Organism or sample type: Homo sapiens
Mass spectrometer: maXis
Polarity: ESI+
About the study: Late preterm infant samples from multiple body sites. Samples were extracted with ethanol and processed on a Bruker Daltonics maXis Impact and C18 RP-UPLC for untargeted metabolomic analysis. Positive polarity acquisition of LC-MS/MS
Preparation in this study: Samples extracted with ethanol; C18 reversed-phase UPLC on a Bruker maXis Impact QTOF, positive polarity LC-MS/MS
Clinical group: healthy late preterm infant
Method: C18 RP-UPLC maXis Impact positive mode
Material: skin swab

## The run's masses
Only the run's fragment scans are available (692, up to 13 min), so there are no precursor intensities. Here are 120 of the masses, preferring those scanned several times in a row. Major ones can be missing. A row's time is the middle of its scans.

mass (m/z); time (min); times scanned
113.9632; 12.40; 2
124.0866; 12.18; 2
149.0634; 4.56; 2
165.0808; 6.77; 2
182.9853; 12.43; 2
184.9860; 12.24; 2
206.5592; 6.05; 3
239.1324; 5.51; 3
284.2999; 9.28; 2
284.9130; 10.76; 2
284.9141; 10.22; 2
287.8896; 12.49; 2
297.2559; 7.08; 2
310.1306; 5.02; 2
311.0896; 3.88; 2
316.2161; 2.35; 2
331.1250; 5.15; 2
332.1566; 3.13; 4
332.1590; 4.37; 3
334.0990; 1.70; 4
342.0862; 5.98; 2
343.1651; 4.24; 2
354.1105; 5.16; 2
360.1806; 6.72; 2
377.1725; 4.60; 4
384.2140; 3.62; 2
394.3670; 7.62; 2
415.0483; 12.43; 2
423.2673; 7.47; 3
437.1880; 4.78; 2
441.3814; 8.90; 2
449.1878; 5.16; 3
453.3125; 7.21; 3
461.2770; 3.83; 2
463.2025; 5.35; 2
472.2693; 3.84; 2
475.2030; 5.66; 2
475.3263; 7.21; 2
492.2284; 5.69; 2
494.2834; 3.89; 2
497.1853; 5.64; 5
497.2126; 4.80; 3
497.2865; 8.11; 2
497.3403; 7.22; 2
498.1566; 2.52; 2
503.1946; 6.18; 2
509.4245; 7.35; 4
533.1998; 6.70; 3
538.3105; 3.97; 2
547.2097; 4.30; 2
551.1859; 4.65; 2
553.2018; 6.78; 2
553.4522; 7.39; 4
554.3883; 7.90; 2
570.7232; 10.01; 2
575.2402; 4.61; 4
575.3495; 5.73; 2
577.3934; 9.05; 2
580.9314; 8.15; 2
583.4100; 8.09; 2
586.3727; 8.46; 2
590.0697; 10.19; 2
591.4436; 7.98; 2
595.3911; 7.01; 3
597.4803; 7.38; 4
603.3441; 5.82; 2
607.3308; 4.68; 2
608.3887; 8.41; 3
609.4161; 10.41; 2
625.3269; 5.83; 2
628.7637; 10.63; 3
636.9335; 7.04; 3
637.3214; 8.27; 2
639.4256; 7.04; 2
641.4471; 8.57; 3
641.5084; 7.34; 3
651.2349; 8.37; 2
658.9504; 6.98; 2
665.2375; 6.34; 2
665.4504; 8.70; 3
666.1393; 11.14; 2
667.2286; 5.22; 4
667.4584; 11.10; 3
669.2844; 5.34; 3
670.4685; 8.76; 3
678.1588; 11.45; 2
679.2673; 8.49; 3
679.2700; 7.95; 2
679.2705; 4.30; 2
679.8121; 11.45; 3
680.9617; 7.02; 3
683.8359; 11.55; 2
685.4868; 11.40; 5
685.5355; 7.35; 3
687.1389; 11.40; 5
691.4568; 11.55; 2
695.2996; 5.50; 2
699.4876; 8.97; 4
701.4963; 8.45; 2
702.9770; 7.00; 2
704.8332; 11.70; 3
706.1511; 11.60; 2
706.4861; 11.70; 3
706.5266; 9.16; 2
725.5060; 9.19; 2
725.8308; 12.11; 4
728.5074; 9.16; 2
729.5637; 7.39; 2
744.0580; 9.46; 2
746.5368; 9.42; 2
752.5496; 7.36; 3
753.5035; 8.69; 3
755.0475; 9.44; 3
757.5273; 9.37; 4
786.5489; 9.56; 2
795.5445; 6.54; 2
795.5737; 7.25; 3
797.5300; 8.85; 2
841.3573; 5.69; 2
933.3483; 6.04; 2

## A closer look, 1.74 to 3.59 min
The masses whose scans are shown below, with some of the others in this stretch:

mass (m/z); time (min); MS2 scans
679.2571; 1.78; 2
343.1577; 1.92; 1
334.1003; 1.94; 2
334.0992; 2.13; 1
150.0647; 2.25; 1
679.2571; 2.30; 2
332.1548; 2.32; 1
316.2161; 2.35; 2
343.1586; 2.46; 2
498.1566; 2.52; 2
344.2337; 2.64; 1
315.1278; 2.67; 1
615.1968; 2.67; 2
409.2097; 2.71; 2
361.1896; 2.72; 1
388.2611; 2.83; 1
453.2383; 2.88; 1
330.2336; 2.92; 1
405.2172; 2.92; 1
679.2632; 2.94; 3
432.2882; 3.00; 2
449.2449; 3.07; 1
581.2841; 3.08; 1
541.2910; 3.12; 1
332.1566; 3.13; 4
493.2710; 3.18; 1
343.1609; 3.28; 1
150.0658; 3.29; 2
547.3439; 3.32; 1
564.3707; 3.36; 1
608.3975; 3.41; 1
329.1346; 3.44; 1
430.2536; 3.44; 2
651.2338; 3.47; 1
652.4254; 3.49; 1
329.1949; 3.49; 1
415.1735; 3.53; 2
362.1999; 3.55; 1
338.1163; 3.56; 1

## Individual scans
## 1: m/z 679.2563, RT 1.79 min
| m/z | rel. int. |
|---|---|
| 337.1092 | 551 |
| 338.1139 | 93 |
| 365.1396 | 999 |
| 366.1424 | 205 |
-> Candidate ion formulas, none certain: C33H43O15+, score 0.18.

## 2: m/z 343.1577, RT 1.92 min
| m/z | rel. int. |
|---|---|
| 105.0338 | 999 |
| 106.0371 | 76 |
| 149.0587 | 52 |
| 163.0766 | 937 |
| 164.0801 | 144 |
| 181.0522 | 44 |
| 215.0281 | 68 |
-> Tentatively Di(propylene glycol) dibenzoate, CC(COCC(C)OC(=O)c1ccccc1)OC(=O)c1ccccc1 (C20H22O5, [M+H]+). Class: Benzene and substituted derivatives.
Chance of each structure for C20H22O5 [M+H]+: Di(propylene glycol) dibenzoate, CC(COCC(C)OC(=O)c1ccccc1)OC(=O)c1ccccc1 60%; 2-(2-benzoyloxypropoxy)propyl benzoate, CC(COC(=O)c1ccccc1)OCC(C)OC(=O)c1ccccc1 11%; 3-(3-benzoyloxypropoxy)propyl benzoate, O=C(OCCCOCCCOC(=O)c1ccccc1)c1ccccc1 10%; 2-(1-benzoyloxypropan-2-yloxy)propyl benzoate, CC(COC(=O)c1ccccc1)OC(C)COC(=O)c1ccccc1 9%; none of these 10%
Peak formulas, by exact mass: 105.0338 C7H5O+; 149.0587 C9H9O2+; 163.0766 C10H11O2+

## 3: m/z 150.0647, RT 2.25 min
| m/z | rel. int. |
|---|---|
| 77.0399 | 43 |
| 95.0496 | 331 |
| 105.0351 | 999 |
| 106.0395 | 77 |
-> Likely formula C7H7N3O ([M+H]+, ion C7H8N3O+). Much of the strong signal is not assigned to this ion.

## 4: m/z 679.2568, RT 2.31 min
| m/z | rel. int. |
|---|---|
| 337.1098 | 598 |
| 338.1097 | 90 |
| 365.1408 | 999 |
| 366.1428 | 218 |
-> Candidate ion formulas, none certain: C33H43O15+, score 0.31; C31H44NaO15+, score 0.10.

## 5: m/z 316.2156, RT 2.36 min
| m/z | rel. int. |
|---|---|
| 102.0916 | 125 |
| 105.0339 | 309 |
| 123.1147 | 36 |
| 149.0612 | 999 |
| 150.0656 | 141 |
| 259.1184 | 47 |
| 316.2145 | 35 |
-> Likely formula C16H29NO5 ([M+H]+, ion C16H30NO5+). This scan alone may not settle the call.
Peak formulas, by exact mass: 102.0916 C5H12NO+; 105.0339 C7H5O+; 149.0612 C9H9O2+; 316.2145 precursor

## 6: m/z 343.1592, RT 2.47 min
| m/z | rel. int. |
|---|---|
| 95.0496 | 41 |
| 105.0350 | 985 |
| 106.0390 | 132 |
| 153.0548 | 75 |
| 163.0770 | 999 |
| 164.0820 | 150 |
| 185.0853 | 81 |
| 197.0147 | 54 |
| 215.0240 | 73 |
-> Tentatively Di(propylene glycol) dibenzoate, CC(COCC(C)OC(=O)c1ccccc1)OC(=O)c1ccccc1 (C20H22O5, [M+H]+). Class: Benzene and substituted derivatives.
Chance of each structure for C20H22O5 [M+H]+: Di(propylene glycol) dibenzoate, CC(COCC(C)OC(=O)c1ccccc1)OC(=O)c1ccccc1 60%; 2-(2-benzoyloxypropoxy)propyl benzoate, CC(COC(=O)c1ccccc1)OCC(C)OC(=O)c1ccccc1 11%; 3-(3-benzoyloxypropoxy)propyl benzoate, O=C(OCCCOCCCOC(=O)c1ccccc1)c1ccccc1 10%; 2-(1-benzoyloxypropan-2-yloxy)propyl benzoate, CC(COC(=O)c1ccccc1)OC(C)COC(=O)c1ccccc1 9%; none of these 10%
Peak formulas, by exact mass: 95.0496 C6H7O+; 105.0350 C7H5O+; 153.0548 C8H9O3+; 163.0770 C10H11O2+

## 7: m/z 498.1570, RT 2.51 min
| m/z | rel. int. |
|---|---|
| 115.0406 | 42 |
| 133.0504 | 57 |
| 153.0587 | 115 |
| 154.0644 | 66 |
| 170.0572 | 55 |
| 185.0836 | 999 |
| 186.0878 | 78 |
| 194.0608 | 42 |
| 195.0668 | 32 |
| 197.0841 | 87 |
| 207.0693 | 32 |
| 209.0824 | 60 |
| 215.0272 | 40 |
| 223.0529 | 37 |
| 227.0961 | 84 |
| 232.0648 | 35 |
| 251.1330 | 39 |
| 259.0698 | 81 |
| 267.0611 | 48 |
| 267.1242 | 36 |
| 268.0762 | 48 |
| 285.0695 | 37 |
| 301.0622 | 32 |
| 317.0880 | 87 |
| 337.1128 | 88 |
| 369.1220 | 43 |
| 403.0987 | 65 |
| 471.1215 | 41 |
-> Ion formula probably C19H29N3NaO9S+. This ion alone may not settle the call.
Peak formulas, by exact mass: 115.0406 C5H7O3+; 133.0504 C5H9O4+; 153.0587 C5H13O3S+; 197.0841 C7H17O4S+; 227.0961 C8H19O5S+

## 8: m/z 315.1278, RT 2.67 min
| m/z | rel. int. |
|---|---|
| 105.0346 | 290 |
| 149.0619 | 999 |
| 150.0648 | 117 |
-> Candidate ion formulas, none certain: C16H19N4OS+, score 0.36.

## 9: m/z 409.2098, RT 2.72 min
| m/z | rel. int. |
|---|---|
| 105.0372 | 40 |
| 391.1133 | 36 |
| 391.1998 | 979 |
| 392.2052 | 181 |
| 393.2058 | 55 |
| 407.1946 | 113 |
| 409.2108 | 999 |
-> Ion formula probably C24H29N2O4+.
Peak formulas, by exact mass: 391.1998 C24H27N2O3+ (H2O lost); 409.2108 precursor

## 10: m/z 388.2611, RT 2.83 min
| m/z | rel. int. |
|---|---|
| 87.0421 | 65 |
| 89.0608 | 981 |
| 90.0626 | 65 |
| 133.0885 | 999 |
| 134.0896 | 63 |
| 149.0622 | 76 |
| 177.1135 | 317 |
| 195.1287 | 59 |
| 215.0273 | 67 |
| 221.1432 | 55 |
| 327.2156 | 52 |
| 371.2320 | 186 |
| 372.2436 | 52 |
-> Mass differences fit NH3 to 371.2320. By mass alone: 89.0608 C4H9O2+. Often a marker: 89.0608 (polyethylene glycol unit); isomers are possible.

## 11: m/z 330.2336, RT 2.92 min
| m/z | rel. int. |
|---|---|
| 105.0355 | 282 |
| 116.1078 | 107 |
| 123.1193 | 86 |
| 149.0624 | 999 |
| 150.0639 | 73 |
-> Ion formula probably C16H30N3O4+. What was isolated is the M+2 isotope of that ion.

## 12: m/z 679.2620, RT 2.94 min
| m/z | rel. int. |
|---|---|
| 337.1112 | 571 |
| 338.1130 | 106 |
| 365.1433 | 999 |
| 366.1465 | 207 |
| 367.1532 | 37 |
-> Candidate ion formulas, none certain: C33H43O15+, score 0.41.

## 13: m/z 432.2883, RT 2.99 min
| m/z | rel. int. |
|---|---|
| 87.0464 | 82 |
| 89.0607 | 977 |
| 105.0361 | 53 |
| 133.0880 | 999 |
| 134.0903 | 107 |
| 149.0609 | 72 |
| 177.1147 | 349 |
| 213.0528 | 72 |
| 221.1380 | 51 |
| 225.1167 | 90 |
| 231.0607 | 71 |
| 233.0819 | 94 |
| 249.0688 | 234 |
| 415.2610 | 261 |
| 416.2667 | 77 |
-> Ion formula probably C24H38N3O4+. This scan alone may not settle the call.
Peak formulas, by exact mass: 149.0609 C9H9O2+; 233.0819 C13H13O4+; 415.2610 C24H35N2O4+ (NH3 lost)

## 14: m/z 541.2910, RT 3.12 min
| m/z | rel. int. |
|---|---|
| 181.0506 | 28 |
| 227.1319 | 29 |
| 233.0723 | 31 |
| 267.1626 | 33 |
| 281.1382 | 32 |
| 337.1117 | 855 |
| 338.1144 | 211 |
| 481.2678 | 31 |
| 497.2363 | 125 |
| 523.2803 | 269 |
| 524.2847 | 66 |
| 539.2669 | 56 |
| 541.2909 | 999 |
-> Mass differences fit H2O to 523.2803. Candidate ion formulas, none certain: C30H41N2O7+, score 0.45.

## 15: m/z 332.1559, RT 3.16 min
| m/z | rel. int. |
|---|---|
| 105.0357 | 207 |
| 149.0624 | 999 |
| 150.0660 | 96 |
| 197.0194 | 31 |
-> Candidate ion formulas, none certain: C15H26NO5S+, score 0.09.

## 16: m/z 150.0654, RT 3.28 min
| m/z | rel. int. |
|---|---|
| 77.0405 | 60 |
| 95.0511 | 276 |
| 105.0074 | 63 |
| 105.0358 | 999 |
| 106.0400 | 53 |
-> Likely formula C7H7N3O ([M+H]+, ion C7H8N3O+). Much of the strong signal is not assigned to this ion.

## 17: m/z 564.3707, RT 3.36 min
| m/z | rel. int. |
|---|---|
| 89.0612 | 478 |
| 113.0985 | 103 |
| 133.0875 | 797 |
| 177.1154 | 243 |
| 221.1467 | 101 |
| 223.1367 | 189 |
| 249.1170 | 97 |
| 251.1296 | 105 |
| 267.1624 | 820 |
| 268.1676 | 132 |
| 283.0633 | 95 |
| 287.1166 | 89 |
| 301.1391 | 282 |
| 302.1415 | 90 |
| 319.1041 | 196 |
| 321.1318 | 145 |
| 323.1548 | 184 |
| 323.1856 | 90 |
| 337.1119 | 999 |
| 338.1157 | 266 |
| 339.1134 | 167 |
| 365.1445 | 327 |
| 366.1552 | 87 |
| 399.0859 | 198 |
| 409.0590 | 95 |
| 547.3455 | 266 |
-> Mass differences fit NH3 to 547.3455. By mass alone: 89.0612 C4H9O2+. Often a marker: 89.0612 (polyethylene glycol unit); isomers are possible.

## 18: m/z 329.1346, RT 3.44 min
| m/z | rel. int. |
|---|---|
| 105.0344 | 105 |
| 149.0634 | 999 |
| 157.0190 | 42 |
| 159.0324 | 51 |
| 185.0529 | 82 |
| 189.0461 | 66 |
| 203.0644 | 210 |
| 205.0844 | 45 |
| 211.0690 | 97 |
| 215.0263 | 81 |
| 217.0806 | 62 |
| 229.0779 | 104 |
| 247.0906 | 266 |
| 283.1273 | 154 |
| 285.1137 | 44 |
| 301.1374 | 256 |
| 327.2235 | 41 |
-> Ion formula probably C19H21O5+. This scan alone may not settle the call. Much of the strong signal is not assigned to this ion.

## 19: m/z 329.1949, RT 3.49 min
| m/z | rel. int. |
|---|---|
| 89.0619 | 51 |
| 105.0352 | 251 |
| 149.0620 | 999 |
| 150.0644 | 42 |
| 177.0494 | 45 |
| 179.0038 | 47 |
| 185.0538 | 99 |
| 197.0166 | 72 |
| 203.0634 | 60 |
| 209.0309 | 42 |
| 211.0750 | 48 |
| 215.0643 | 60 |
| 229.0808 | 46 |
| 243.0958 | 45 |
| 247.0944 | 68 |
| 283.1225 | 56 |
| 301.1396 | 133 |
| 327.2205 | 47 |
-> The ion is C17H29O6+. This ion alone may not settle the call. Much of the strong signal is not assigned to this ion.

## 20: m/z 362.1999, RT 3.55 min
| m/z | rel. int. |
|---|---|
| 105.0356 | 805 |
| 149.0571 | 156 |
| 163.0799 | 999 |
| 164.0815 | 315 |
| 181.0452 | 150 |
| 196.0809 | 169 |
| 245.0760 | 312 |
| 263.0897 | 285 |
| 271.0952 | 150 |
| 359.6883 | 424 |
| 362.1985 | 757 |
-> Ion formula probably C20H28NO5+. This ion alone may not settle the call. Much of the strong signal is not assigned to this ion.

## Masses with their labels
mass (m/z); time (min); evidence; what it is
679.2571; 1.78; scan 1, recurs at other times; unknown (perhaps background, or a peak's tail)
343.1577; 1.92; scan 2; tentatively Di(propylene glycol) dibenzoate, C20H22O5 [M+H]+, usually a lab contaminant
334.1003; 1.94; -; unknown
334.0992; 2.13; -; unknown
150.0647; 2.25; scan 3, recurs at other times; probably C7H7N3O [M+H]+ (the spectrum may be mixed) (perhaps background, or a peak's tail)
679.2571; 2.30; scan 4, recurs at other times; unknown (perhaps background, or a peak's tail)
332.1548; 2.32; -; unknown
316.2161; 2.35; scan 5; probably C16H29NO5 [M+H]+
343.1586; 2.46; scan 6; tentatively Di(propylene glycol) dibenzoate, C20H22O5 [M+H]+, usually a lab contaminant
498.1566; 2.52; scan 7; tentatively C19H29N3NaO9S+
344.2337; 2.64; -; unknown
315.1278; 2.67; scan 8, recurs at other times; unknown (perhaps background, or a peak's tail)
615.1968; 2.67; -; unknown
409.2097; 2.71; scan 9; tentatively C24H29N2O4+
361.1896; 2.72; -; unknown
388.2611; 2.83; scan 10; unknown
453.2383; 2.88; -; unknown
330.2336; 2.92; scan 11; perhaps an isotope peak of C16H30N3O4+
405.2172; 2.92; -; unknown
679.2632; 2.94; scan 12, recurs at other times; unknown (perhaps background, or a peak's tail)
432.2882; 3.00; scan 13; tentatively C24H38N3O4+
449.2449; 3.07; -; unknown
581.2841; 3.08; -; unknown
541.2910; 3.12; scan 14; unknown
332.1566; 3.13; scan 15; unknown
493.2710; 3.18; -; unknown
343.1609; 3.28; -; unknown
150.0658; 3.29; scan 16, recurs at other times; probably C7H7N3O [M+H]+ (the spectrum may be mixed) (perhaps background, or a peak's tail)
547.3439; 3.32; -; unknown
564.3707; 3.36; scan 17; unknown
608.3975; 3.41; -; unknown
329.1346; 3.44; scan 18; tentatively C19H21O5+ (the spectrum may be mixed)
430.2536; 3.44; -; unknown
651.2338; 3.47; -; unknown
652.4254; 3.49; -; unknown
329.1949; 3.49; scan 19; probably C17H29O6+ (the spectrum may be mixed)
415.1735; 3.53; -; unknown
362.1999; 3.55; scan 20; tentatively C20H28NO5+ (the spectrum may be mixed)
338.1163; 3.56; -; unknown